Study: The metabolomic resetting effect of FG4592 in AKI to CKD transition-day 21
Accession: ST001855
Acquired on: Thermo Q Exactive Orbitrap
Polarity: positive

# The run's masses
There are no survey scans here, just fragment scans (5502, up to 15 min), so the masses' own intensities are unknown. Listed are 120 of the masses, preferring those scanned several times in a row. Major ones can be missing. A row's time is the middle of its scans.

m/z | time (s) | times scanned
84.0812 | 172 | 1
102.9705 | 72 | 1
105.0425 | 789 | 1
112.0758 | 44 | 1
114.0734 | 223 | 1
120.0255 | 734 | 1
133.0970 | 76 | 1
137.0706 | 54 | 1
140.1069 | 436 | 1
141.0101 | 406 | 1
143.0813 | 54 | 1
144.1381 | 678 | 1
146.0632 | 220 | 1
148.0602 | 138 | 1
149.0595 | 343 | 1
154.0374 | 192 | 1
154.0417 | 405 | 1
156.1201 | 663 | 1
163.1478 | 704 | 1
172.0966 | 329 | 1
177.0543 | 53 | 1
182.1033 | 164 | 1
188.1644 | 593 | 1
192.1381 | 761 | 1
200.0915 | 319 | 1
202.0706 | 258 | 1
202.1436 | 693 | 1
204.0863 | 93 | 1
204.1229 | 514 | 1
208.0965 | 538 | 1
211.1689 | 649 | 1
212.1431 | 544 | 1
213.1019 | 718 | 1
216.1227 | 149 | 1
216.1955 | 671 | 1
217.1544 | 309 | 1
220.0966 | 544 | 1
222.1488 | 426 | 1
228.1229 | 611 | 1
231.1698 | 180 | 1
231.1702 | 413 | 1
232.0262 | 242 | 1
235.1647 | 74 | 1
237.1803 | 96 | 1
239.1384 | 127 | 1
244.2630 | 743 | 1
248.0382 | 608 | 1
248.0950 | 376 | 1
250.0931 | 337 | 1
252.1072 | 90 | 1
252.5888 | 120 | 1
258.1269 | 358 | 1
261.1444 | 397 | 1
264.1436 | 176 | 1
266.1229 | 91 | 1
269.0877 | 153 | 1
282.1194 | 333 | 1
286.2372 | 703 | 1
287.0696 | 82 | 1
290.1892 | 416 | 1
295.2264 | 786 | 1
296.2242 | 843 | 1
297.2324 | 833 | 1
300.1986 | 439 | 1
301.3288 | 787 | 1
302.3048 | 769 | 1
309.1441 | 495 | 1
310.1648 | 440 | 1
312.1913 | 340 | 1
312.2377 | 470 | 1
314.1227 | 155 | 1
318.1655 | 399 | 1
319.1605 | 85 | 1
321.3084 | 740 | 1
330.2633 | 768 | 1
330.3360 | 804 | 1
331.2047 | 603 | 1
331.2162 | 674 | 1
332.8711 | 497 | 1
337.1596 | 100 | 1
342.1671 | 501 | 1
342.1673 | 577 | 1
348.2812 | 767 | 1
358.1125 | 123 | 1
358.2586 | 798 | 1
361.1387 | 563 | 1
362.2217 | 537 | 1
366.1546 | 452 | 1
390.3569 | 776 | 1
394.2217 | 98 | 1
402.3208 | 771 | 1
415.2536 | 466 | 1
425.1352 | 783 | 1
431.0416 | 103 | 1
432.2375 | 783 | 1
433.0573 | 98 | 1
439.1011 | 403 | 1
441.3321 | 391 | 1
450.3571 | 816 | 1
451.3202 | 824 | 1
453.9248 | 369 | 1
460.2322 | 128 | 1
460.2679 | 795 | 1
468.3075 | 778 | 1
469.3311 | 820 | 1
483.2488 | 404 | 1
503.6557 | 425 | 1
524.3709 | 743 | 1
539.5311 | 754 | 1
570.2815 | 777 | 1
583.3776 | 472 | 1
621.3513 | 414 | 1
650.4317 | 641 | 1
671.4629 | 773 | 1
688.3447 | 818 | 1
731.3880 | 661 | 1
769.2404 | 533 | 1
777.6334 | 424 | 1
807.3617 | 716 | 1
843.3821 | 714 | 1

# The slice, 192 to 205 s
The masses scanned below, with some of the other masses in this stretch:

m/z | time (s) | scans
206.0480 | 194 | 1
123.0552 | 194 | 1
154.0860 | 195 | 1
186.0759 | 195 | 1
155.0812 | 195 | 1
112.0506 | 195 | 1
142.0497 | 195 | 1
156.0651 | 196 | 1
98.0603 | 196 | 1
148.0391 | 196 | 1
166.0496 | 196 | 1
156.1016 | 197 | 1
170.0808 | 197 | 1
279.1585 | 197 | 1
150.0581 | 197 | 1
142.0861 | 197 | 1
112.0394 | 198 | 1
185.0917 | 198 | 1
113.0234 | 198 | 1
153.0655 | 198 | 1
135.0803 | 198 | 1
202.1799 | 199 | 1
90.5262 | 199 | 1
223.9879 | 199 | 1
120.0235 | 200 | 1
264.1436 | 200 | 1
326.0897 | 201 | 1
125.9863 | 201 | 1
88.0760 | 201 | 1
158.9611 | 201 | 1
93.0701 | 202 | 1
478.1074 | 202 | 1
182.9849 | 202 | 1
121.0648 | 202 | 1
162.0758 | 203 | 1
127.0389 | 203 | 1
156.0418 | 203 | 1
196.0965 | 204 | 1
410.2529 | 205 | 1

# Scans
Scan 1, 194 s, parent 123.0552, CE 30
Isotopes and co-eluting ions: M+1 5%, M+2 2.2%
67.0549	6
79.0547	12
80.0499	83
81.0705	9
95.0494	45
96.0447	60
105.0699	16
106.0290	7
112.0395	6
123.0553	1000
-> [M+H]+ of C6H6N2O; best candidate, uncertain: Nicotinamide, NC(=O)c1cccnc1.
Structure candidates for C6H6N2O [M+H]+, most likely first:
- Nicotinamide, NC(=O)c1cccnc1 (0.66)
- not listed (0.34)
Peaks:
- 67.0549 = C5H7+
- 80.0499 = C5H6N+
- 96.0447 = C5H6NO+
- 106.0290 = C6H4NO+
- 123.0553 = precursor

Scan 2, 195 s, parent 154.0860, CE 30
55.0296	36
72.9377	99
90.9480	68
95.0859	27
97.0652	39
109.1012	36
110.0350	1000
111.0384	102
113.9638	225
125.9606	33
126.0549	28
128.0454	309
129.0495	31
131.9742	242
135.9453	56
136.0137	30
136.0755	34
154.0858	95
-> Tentative composition C8H12NO2+. The spectrum may be mixed.

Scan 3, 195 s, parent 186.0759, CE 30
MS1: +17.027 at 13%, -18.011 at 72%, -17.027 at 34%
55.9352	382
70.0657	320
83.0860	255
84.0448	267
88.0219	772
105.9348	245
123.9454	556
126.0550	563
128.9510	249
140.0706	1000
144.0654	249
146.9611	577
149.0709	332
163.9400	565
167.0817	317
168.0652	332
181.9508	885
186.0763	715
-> Tentative composition C8H12NO4+.

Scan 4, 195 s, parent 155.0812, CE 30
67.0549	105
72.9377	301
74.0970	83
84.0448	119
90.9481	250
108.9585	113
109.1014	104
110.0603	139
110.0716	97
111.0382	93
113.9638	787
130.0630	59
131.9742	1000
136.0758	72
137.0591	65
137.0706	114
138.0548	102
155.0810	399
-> Tentative composition C7H11N2O2+. This ion alone may not settle the call. The spectrum may be mixed.

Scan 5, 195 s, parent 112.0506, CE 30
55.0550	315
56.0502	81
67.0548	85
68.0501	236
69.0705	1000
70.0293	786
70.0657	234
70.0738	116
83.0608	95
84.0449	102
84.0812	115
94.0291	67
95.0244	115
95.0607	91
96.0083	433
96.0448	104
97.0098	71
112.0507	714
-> Composition C4H6N3O+; not identified further. A better scan would help confirm this. The spectrum may be mixed.

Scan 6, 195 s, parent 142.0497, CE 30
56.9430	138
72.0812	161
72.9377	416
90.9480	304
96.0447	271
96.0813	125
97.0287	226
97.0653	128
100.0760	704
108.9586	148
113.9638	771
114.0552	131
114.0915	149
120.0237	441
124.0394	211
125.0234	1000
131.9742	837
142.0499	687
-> Tentative composition C6H8NO3+. Some main peaks are unassigned, so the spectrum may be mixed. The spectrum may be mixed.

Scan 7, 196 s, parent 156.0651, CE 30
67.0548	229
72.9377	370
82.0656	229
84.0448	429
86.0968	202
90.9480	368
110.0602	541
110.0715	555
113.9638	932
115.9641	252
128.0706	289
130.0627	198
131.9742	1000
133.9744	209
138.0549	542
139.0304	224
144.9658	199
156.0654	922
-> Tentative composition C7H10NO3+. This ion alone may not settle the call. The spectrum may be mixed.

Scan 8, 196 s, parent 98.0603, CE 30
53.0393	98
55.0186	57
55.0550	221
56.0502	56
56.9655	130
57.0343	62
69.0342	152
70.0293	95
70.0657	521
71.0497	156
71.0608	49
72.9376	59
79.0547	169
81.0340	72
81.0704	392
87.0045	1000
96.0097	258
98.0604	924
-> Tentative composition C5H8NO+. Possibly formed in the source. The spectrum may be mixed.

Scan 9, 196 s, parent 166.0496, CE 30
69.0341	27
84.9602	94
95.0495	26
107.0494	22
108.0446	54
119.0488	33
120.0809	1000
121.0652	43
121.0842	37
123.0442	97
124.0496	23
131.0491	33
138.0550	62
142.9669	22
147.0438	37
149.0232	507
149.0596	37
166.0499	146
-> Losses from the precursor: NH3 to 149.0232. Small ions: 138.0550 C7H8NO2+, 123.0442 C7H7O2+, 108.0446 C6H6NO+. No confident formula. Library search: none. The spectrum may be mixed.

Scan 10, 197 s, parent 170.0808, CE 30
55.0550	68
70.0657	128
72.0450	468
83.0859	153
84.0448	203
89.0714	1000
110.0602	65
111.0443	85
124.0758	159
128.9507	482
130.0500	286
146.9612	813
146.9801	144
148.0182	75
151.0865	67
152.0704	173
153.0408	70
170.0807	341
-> Tentative composition C8H12NO3+. This ion alone may not settle the call. The spectrum may be mixed.

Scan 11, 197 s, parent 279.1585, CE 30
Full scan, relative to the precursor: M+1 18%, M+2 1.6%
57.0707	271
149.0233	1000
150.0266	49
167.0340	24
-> Tentatively Dibutyl phthalate, CCCCOC(=O)c1ccccc1C(=O)OCCCC or a related isomer (C16H22O4, [M+H]+). Likely class: Benzene and substituted derivatives.
Peaks:
- 57.0707 = C4H9+
- 149.0233 = C8H5O3+

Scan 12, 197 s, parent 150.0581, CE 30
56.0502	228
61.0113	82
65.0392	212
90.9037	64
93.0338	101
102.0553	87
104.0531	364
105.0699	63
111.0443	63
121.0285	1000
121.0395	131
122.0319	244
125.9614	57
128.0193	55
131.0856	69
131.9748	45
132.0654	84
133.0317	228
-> Losses from the precursor: CH2O2 to 104.0531. Small ions: 102.0553 C4H8NO2+. No confident formula. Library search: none. The spectrum may be mixed.

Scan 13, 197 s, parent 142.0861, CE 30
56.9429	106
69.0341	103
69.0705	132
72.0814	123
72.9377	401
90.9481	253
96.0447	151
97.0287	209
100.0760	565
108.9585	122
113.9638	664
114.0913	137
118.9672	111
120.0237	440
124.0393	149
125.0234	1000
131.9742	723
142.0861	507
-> Composition C7H12NO2+; not identified further. Some main peaks are unassigned, so the spectrum may be mixed. The spectrum may be mixed.

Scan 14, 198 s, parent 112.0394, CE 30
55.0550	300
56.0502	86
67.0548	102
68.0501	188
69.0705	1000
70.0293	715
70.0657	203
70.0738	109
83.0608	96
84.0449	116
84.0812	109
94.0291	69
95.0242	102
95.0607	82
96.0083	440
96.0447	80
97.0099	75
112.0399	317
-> Likely formula C5H5NO2 ([M+H]+, ion C5H6NO2+). The spectrum may be mixed.

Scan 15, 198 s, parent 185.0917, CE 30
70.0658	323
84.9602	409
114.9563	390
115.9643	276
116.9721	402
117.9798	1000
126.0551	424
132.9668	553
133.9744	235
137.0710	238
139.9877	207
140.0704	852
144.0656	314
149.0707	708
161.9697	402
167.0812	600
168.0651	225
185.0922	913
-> Tentative composition C8H13N2O3+. The spectrum may be mixed.
Peaks:
- 70.0658 = C4H8N+
- 126.0551 = C6H8NO2+
- 137.0710 = C7H9N2O+
- 140.0704 = C7H10NO2+
- 144.0656 = C6H10NO3+
- 149.0707 = C8H9N2O+
- 167.0812 = C8H11N2O2+
- 168.0651 = C8H10NO3+
- 185.0922 = precursor

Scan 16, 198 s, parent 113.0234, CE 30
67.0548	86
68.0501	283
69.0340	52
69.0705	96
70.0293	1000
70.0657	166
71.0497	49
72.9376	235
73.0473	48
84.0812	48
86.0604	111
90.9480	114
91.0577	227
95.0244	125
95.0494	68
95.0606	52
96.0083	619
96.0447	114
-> Small ions: 69.0340 C4H5O+. No confident formula. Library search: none. The spectrum may be mixed.

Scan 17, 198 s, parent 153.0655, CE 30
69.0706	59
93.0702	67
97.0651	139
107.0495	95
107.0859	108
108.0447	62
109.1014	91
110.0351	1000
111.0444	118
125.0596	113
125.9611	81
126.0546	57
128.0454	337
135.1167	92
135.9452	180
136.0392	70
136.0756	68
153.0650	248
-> Tentative composition C7H9N2O2+. A better scan would help confirm this. The spectrum may be mixed.

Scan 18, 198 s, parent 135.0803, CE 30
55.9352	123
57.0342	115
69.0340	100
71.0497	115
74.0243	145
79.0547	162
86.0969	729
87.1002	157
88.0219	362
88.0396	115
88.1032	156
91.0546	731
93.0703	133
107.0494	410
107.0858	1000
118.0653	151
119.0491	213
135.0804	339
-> Losses from the precursor: CO to 107.0858, C2H4 to 107.0494. Small ions: 107.0858 C8H11+, 107.0494 C7H7O+, 93.0703 C7H9+, 91.0546 C7H7+, 86.0969 C5H12N+, 79.0547 C6H7+, 71.0497 C4H7O+, 69.0340 C4H5O+, 57.0342 C3H5O+. Often a marker: 91.0546 (benzyl or tropylium), 86.0969 (leucine or isoleucine immonium); isomers are possible. No confident formula. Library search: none. The spectrum may be mixed.

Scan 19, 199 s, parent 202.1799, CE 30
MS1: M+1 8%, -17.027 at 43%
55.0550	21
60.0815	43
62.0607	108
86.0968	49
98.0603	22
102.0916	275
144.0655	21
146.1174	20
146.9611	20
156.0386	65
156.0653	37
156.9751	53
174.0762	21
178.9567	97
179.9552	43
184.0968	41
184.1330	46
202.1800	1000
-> [M+H]+ of C11H23NO2; best candidate, uncertain: 4-Hydroxy-1-(2-hydroxyethyl)-2,2,6,6-tetramethylpiperidine, CC1(C)CC(O)CC(C)(C)N1CCO.
Structure candidates for C11H23NO2 [M+H]+, most likely first:
- 4-Hydroxy-1-(2-hydroxyethyl)-2,2,6,6-tetramethylpiperidine, CC1(C)CC(O)CC(C)(C)N1CCO (0.60)
- not listed (0.40)
Peaks:
- 55.0550 = C4H7+
- 60.0815 = C3H10N+
- 62.0607 = C2H8NO+
- 86.0968 = C5H12N+
- 98.0603 = C5H8NO+
- 102.0916 = C5H12NO+
- 146.1174 = C7H16NO2+
- 202.1800 = precursor

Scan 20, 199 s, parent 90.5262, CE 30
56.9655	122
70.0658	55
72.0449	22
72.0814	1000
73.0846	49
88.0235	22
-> No confident formula. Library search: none. The spectrum may be mixed.

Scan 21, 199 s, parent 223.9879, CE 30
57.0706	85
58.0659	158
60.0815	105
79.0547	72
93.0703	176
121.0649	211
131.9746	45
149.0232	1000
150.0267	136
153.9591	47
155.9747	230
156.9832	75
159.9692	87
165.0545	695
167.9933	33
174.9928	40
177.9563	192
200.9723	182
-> No confident formula. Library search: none. The spectrum may be mixed.

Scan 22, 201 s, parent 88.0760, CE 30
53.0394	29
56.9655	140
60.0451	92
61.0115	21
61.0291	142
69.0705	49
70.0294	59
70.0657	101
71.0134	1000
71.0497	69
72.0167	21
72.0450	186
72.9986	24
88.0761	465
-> Tentative composition C4H10NO+. The spectrum may be mixed.

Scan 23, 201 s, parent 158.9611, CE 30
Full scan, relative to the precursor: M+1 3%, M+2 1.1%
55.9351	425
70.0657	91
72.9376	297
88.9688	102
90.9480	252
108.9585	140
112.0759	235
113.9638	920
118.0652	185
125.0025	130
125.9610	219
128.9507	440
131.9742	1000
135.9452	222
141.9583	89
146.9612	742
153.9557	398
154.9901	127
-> Likely inorganic or metal-containing ion.

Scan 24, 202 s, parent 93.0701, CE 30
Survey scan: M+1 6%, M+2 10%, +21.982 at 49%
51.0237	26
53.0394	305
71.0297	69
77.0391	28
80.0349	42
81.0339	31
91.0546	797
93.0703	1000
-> Composition C7H9+; not identified further.

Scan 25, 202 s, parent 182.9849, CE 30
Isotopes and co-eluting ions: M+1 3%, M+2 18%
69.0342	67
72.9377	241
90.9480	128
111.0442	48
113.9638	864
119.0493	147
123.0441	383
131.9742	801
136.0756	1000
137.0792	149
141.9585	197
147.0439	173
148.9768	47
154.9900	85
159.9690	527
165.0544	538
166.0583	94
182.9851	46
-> No confident formula. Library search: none.

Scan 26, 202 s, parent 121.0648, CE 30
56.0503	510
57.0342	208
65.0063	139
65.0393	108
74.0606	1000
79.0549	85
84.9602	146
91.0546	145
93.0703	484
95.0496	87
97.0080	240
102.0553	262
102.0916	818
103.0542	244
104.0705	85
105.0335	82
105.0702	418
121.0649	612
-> Tentative composition C8H9O+. The call may need more than this one scan. The spectrum may be mixed.

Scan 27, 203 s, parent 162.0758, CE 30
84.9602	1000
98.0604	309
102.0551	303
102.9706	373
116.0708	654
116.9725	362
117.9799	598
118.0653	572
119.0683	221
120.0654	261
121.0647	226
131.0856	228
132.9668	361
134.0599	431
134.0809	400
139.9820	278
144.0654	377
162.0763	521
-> Likely formula C6H11NO4 ([M+H]+, ion C6H12NO4+). The spectrum may be mixed.

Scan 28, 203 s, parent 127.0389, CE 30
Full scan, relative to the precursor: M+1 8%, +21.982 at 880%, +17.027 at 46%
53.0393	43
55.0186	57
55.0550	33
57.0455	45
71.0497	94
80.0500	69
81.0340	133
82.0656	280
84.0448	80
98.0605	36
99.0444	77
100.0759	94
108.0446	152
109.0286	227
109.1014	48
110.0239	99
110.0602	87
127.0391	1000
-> Composition C6H7O3+; not identified further.

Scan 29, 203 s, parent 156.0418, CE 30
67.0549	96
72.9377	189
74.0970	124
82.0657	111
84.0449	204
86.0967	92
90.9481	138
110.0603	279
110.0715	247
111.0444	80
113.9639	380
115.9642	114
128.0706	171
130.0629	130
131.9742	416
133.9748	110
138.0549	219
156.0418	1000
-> Tentative composition C8H7NNaO+. Possibly formed in the source. Some main peaks are unassigned, so the spectrum may be mixed. The spectrum may be mixed.

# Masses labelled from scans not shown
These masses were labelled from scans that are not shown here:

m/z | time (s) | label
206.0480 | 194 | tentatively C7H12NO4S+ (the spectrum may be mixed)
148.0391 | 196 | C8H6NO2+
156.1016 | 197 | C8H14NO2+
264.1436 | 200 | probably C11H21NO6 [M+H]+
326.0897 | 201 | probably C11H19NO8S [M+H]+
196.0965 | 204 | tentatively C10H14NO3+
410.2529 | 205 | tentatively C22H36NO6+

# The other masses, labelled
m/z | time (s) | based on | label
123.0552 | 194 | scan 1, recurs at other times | tentatively Nicotinamide, C6H6N2O [M+H]+ (perhaps background, or a peak's tail)
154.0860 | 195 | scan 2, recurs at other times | tentatively C8H12NO2+ (the spectrum may be mixed) (perhaps background, or a peak's tail)
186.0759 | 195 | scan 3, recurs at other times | tentatively C8H12NO4+ (perhaps background, or a peak's tail)
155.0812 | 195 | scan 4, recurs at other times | tentatively C7H11N2O2+ (the spectrum may be mixed) (perhaps background, or a peak's tail)
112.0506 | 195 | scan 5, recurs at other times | probably C4H6N3O+ (the spectrum may be mixed) (perhaps background, or a peak's tail)
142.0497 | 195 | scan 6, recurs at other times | tentatively C6H8NO3+ (the spectrum may be mixed) (perhaps background, or a peak's tail)
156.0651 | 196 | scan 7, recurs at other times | tentatively C7H10NO3+ (the spectrum may be mixed) (perhaps background, or a peak's tail)
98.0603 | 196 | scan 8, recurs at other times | tentatively C5H8NO+ (the spectrum may be mixed) (perhaps background, or a peak's tail)
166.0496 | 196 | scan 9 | unknown
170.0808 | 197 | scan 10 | tentatively C8H12NO3+ (the spectrum may be mixed)
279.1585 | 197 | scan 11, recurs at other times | tentatively Dibutyl phthalate or an isomer, C16H22O4 [M+H]+, usually a lab contaminant (perhaps background, or a peak's tail)
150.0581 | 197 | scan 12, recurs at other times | unknown (perhaps background, or a peak's tail)
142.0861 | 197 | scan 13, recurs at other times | probably C7H12NO2+ (the spectrum may be mixed) (perhaps background, or a peak's tail)
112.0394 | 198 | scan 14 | probably C5H5NO2 [M+H]+ (the spectrum may be mixed)
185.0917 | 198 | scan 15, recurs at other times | tentatively C8H13N2O3+ (the spectrum may be mixed) (perhaps background, or a peak's tail)
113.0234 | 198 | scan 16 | unknown
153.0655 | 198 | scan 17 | tentatively C7H9N2O2+ (the spectrum may be mixed)
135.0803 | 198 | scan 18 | unknown
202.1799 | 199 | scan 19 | tentatively 4-Hydroxy-1-(2-hydroxyethyl)-2,2,6,6-tetramethylpiperidine, C11H23NO2 [M+H]+, usually a lab contaminant
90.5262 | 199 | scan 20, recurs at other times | unknown (perhaps background, or a peak's tail)
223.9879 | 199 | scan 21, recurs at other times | unknown (perhaps background, or a peak's tail)
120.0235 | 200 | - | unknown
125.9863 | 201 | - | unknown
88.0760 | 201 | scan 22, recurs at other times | tentatively C4H10NO+ (the spectrum may be mixed) (perhaps background, or a peak's tail)
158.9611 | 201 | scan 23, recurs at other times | probably an inorganic or metal-containing ion (perhaps background, or a peak's tail)
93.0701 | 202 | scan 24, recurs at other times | probably C7H9+ (perhaps background, or a peak's tail)
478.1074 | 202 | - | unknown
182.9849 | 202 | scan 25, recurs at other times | unknown (perhaps background, or a peak's tail)
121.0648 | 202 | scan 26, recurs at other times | tentatively C8H9O+ (the spectrum may be mixed) (perhaps background, or a peak's tail)
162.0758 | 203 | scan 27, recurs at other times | probably C6H11NO4 [M+H]+ (the spectrum may be mixed) (perhaps background, or a peak's tail)
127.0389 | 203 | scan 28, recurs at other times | probably C6H7O3+ (perhaps background, or a peak's tail)
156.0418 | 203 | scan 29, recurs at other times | tentatively C8H7NNaO+ (the spectrum may be mixed) (perhaps background, or a peak's tail)